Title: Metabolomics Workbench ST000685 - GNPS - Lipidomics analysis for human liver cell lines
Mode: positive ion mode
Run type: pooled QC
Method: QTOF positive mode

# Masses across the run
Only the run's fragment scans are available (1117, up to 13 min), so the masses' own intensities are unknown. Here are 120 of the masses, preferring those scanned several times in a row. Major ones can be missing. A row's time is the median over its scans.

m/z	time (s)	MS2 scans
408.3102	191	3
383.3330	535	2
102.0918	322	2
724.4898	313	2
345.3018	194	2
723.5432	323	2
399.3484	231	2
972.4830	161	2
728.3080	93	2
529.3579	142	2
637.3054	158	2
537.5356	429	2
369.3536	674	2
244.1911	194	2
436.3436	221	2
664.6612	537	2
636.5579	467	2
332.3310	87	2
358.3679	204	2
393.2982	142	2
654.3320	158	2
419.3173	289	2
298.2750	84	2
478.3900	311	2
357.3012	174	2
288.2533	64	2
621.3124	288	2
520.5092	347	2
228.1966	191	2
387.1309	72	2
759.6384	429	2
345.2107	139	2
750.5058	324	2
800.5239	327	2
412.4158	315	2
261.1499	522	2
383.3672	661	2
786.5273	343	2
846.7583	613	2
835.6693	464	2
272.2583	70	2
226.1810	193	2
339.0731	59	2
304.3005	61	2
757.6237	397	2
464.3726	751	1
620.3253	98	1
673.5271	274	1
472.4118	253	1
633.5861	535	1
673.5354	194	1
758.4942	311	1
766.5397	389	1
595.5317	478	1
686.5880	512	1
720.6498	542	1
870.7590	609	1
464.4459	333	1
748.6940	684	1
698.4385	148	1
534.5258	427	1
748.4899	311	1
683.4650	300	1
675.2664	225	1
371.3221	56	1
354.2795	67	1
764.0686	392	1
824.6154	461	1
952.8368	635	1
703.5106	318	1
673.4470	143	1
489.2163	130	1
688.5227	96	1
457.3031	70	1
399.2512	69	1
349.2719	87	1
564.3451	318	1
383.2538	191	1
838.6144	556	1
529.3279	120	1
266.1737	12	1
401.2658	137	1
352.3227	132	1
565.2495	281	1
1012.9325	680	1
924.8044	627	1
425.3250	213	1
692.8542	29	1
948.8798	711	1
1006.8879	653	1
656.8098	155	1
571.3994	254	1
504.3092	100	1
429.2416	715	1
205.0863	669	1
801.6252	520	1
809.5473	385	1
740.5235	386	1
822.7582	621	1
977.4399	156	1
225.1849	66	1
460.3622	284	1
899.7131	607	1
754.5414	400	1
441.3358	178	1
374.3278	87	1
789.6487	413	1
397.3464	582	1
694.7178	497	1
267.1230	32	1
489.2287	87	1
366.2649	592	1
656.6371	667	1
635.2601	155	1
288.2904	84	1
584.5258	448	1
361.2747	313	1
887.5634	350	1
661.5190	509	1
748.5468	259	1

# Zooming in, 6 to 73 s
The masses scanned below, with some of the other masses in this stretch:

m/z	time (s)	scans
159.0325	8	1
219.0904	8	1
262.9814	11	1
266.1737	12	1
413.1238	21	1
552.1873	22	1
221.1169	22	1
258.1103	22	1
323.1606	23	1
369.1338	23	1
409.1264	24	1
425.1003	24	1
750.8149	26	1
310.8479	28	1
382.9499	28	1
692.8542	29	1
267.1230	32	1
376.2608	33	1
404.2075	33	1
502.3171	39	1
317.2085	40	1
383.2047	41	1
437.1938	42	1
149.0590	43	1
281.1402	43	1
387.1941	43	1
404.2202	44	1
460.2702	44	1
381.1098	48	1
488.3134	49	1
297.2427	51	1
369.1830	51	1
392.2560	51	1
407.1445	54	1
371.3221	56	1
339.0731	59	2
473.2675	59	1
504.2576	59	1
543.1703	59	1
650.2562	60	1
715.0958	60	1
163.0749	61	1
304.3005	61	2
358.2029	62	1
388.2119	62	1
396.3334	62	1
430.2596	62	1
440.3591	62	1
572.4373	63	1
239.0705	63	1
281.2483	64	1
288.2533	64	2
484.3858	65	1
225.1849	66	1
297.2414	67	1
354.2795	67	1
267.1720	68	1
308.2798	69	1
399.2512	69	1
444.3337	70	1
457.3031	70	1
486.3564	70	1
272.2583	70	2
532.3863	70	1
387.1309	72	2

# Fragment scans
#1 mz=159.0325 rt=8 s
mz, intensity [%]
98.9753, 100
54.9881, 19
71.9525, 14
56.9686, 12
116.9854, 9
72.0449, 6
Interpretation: Likely inorganic or metal-containing ion.

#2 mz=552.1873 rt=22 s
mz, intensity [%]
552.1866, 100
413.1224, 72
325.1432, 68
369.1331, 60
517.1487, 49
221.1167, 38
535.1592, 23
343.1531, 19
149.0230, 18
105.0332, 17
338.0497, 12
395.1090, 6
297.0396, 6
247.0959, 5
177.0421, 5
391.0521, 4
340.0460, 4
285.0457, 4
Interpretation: Mass differences fit NH3 to 535.1592, H2O + NH3 to 517.1487. Best ion formula, uncertain: C29H30NO10+.

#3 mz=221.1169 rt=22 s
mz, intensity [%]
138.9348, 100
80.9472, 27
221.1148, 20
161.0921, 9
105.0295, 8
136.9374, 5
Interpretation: Best ion formula, uncertain: C13H17O3+. This scan alone may not settle the call. Some main peaks are unassigned, so the spectrum may be mixed.

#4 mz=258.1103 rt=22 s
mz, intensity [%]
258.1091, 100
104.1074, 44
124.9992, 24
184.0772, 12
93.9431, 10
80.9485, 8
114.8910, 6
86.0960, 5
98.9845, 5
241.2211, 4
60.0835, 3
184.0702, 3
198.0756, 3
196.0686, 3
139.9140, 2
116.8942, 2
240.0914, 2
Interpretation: Composition C8H21NO6P+; not identified further.

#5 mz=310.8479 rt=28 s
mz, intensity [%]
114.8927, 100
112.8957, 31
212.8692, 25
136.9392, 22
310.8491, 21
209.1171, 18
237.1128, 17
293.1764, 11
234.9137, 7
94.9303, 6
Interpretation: Likely inorganic or metal-containing ion.

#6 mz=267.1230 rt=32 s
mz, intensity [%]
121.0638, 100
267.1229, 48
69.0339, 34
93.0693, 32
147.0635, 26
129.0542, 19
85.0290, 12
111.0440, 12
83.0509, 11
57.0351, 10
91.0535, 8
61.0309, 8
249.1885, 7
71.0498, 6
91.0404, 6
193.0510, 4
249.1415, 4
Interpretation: Composition C14H19O5+; not identified further.
Possible structures for C14H20O6 [M+H-H2O]+ (probability): Cc1ccc(C2OC(CO)C(O)C(C(O)CO)O2)cc1: 6% | Cc1ccc(C2OCC(O)C(C(O)C(O)CO)O2)cc1: 6% | something else: 88%

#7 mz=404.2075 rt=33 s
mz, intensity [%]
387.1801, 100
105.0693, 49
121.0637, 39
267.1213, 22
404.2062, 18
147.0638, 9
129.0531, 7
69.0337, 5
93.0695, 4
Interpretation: C22H30NO6+; most likely C22H26O6 as [M+NH4]+. No structure assigned.
Possible structures for C22H26O6 [M+NH4]+ (probability): Cc1ccc(C2OC3COC(c4ccc(C)cc4)OC3C(C(O)CO)O2)cc1: 47% | Cc1cccc(C2OC3COC(c4cccc(C)c4)OC3C(C(O)CO)O2)c1: 6% | Cc1ccccc1C1OC2COC(c3ccccc3C)OC2C(C(O)CO)O1: 5% | Cc1ccc(C2OCC(C3OC(c4ccc(C)cc4)OC3C(O)CO)O2)cc1: 4% | something else: 38%

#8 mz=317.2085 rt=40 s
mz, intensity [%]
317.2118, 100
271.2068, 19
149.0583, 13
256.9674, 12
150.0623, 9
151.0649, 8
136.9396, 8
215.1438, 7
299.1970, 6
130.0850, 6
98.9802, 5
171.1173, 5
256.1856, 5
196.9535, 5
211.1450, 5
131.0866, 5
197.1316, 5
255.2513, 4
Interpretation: Mass differences fit H2O to 299.1970. Formula: undetermined. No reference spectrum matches.

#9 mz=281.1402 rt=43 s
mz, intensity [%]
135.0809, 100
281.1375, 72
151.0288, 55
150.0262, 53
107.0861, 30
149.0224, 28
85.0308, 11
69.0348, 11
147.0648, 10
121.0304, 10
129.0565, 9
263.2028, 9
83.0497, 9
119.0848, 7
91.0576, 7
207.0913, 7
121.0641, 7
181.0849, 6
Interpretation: Mass differences fit C6H10O4 to 135.0809. C15H21O5+; most likely C15H20O5 as [M+H]+. No structure assigned.

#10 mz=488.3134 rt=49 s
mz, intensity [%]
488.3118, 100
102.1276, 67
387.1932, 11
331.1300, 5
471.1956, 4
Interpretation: Small ions: 102.1276 C6H16N+. Ranked ion formulas (unconfirmed): C27H42N3O5+, score 0.08. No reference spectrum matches.

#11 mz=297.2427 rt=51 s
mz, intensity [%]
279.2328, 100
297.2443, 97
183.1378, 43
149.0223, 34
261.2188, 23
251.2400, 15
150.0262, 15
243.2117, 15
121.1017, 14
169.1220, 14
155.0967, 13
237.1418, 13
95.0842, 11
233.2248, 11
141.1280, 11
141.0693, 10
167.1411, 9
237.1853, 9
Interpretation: Composition C18H33O3+; not identified further.

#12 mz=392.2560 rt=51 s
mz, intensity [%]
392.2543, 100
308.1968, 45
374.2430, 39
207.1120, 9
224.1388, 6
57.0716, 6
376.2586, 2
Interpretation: C21H34N3O4+; most likely C21H33N3O4 as [M+H]+. No structure assigned.
Possible structures for C21H33N3O4 [M+H]+ (probability): CC(C)(C)C(=O)Nc1cc(NC(=O)C(C)(C)C)c(O)c(NC(=O)C(C)(C)C)c1 (in silico): 19% | something else: 81%

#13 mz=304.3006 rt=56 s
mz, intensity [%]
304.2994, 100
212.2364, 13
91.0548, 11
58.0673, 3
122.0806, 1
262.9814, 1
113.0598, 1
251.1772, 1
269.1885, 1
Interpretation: Benzododecinium, CCCCCCCCCCCC[N+](C)(C)Cc1ccccc1 or a close isomer (C21H38N, [M]+). Likely class: Benzene and substituted derivatives.

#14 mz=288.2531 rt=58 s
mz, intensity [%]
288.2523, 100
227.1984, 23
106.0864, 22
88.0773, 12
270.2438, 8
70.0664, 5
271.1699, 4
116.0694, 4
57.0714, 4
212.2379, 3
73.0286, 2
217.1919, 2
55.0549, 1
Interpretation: Composition C16H34NO3+; not identified further. This scan alone may not settle the call.

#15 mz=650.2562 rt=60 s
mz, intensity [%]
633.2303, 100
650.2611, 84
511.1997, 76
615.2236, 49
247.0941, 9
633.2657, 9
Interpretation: Mass differences fit NH3 to 633.2303. Ranked ion formulas (unconfirmed): C33H41NNaO11+, score 0.08. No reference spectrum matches.

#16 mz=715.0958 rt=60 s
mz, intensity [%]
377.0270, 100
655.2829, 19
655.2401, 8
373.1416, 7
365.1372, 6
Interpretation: Ranked ion formulas (unconfirmed): C35H23O17+, score 0.09. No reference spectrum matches.

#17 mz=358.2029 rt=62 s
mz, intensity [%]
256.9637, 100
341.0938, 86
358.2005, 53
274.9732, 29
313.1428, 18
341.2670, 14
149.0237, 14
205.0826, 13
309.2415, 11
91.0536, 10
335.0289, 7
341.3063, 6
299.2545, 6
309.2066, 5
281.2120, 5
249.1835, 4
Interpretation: Mass differences fit C2H7N to 313.1428. Best ion formula, uncertain: C21H28NO4+. This spectrum alone may not be enough to confirm it. Some main peaks are unassigned, so the spectrum may be mixed.

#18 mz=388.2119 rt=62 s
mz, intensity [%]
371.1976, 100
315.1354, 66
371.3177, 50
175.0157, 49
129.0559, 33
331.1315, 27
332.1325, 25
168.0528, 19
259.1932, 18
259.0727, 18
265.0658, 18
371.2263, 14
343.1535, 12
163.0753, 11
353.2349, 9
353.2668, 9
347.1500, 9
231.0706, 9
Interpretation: Mass differences fit C2H7N to 343.1535. Formula: undetermined. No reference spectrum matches.

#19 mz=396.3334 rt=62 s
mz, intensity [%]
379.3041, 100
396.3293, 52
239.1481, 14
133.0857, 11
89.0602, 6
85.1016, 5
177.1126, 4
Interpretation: Mass differences fit NH3 to 379.3041. [M+NH4]+ of C20H42O6; a weak lead is 2-[2-[2-[2-(2-decoxyethoxy)ethoxy]ethoxy]ethoxy]ethanol, CCCCCCCCCCOCCOCCOCCOCCOCCO or something close to it. Likely class: Organooxygen compounds.
Possible structures for C20H42O6 [M+NH4]+ (probability): 2-[2-[2-[2-(2-decoxyethoxy)ethoxy]ethoxy]ethoxy]ethanol, CCCCCCCCCCOCCOCCOCCOCCOCCO: 35% | CC(C)CCCCCCCOCCOCCOCCOCCOCCO: 11% | CCCCCCC(C)CCOCCOCCOCCOCCOCCO: 5% | CCCCC(C)CCCCOCCOCCOCCOCCOCCO: 5% | CCCCCCCC(C)COCCOCCOCCOCCOCCO: 5% | something else: 39%

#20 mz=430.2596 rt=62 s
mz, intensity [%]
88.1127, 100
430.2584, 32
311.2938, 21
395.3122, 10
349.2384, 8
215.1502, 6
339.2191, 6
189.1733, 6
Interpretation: Small ions: 88.1127 C5H14N+. Ranked ion formulas (unconfirmed): C25H36NO5+, score 0.33. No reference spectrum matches.

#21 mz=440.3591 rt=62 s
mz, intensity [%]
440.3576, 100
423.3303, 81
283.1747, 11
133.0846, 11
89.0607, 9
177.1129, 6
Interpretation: Mass differences fit NH3 to 423.3303. [M+NH4]+ of C22H46O7; a weak lead is CCCCCCCCCCOCCOCCOCCOCCOCCOCCO or something close to it. Likely class: Organooxygen compounds.

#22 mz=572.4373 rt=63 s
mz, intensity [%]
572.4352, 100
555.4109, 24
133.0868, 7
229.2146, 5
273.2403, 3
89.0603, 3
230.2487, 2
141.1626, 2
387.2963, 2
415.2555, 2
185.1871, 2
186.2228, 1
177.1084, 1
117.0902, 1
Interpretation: Mass differences fit NH3 to 555.4109. C28H62NO10+; most likely C28H58O10 as [M+NH4]+. No structure assigned. Likely class: Organooxygen compounds.
Possible structures for C28H58O10 [M+NH4]+ (probability): CCCCCCCCCCOCCOCCOCCOCCOCCOCCOCCOCCOCCO: 46% | CC(C)CCCCCCCOCCOCCOCCOCCOCCOCCOCCOCCOCCO: 3% | something else: 51%

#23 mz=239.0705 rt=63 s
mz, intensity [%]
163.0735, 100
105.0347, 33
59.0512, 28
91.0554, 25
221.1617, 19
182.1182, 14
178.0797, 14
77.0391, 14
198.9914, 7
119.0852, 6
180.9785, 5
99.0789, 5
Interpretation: Composition C15H11O3+; not identified further. This scan alone may not settle the call.

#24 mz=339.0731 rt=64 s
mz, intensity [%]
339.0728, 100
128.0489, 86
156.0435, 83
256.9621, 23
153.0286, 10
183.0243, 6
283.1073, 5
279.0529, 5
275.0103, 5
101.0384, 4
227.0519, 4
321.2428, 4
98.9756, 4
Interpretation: [M+H]+ of C16H10N4O5; best candidate, uncertain: 1-[(2,4-dinitrophenyl)diazenyl]naphthalen-2-ol, O=[N+]([O-])c1ccc(N=Nc2c(O)ccc3ccccc23)c([N+](=O)[O-])c1.
Possible structures for C16H10N4O5 [M+H]+ (probability): 1-[(2,4-dinitrophenyl)diazenyl]naphthalen-2-ol, O=[N+]([O-])c1ccc(N=Nc2c(O)ccc3ccccc23)c([N+](=O)[O-])c1: 63% | 2-[(2,4-dinitrophenyl)diazenyl]naphthalen-1-ol, O=[N+]([O-])c1ccc(N=Nc2ccc3ccccc3c2O)c([N+](=O)[O-])c1: 4% | 1-[(2,6-dinitrophenyl)diazenyl]naphthalen-2-ol, O=[N+]([O-])c1cccc([N+](=O)[O-])c1N=Nc1c(O)ccc2ccccc12: 4% | something else: 29%

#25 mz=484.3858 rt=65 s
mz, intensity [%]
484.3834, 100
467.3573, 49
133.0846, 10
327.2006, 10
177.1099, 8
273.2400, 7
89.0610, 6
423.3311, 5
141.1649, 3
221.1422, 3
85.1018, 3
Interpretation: Mass differences fit NH3 to 467.3573. [M+NH4]+ of C24H50O8; a weak lead is CCCCCCCCCCOCCOCCOCCOCCOCCOCCOCCO or something close to it.

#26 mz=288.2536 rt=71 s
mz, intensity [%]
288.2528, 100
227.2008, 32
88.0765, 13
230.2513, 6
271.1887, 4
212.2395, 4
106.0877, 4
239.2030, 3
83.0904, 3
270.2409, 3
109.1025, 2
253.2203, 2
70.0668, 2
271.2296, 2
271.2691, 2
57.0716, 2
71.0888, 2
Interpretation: Mass differences fit H2O to 270.2409. [M+H]+ of C16H33NO3; a weak lead is Lauryl diethanolamide, CCCCCCCCCCCC(=O)N(CCO)CCO or something close to it. Likely class: Fatty Acyls.

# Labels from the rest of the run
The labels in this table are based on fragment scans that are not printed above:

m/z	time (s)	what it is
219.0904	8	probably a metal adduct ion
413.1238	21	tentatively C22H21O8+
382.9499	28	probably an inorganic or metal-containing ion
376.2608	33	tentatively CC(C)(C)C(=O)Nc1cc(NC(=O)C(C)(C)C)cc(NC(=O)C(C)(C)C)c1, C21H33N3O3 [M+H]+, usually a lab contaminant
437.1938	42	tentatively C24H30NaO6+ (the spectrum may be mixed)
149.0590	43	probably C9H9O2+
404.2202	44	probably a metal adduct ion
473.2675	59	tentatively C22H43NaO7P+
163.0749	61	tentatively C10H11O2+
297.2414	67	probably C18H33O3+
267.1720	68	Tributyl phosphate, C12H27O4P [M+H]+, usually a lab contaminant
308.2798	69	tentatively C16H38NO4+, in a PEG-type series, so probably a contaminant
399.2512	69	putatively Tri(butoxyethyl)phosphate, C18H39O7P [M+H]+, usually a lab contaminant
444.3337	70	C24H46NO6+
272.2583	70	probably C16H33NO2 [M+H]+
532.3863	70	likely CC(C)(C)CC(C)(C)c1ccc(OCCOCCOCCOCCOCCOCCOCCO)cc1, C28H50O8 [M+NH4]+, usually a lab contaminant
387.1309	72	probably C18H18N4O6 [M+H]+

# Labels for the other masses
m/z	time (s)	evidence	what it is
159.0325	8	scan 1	probably an inorganic or metal-containing ion
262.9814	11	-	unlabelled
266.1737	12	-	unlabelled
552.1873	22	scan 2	tentatively C29H30NO10+
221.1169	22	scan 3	tentatively C13H17O3+ (the spectrum may be mixed)
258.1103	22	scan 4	C8H21NO6P+
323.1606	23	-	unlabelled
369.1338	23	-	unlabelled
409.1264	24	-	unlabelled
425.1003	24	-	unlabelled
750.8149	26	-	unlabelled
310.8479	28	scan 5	probably an inorganic or metal-containing ion
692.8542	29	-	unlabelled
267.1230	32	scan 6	C14H19O5+
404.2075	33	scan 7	probably C22H26O6 [M+NH4]+
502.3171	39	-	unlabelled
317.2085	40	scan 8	unlabelled
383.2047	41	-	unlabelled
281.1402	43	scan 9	probably C15H20O5 [M+H]+
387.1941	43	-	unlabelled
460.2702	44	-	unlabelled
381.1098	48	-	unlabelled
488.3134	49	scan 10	unlabelled
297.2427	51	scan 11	C18H33O3+
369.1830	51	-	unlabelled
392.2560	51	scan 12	probably C21H33N3O4 [M+H]+
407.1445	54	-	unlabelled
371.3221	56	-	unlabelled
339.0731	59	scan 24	tentatively 1-[(2,4-dinitrophenyl)diazenyl]naphthalen-2-ol, C16H10N4O5 [M+H]+
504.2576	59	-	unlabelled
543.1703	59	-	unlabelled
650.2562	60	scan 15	unlabelled
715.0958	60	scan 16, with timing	probably [2M+K]+ of the molecule that gives 339.0731 (C16H10N4O5)
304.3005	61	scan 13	Benzododecinium or an isomer, C21H38N [M]+, usually a lab contaminant
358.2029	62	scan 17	tentatively C21H28NO4+ (the spectrum may be mixed)
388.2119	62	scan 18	unlabelled
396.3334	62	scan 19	tentatively 2-[2-[2-[2-(2-decoxyethoxy)ethoxy]ethoxy]ethoxy]ethanol or an isomer, C20H42O6 [M+NH4]+, usually a lab contaminant
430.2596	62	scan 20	unlabelled
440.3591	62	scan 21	tentatively CCCCCCCCCCOCCOCCOCCOCCOCCOCCO or an isomer, C22H46O7 [M+NH4]+, usually a lab contaminant
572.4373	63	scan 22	probably C28H58O10 [M+NH4]+, in a PEG-type series, so probably a contaminant
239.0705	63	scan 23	probably C15H11O3+
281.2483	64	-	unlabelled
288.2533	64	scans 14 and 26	tentatively Lauryl diethanolamide or an isomer, C16H33NO3 [M+H]+, usually a lab contaminant
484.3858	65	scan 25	tentatively CCCCCCCCCCOCCOCCOCCOCCOCCOCCOCCO or an isomer, C24H50O8 [M+NH4]+, usually a lab contaminant
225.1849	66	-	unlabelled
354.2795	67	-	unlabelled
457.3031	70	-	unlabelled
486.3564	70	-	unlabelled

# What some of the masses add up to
- At 59 s, 2 masses probably come from one molecule, tentatively 1-[(2,4-dinitrophenyl)diazenyl]naphthalen-2-ol (C16H10N4O5): 339.0731 [M+H]+ and 715.0958 [2M+K]+.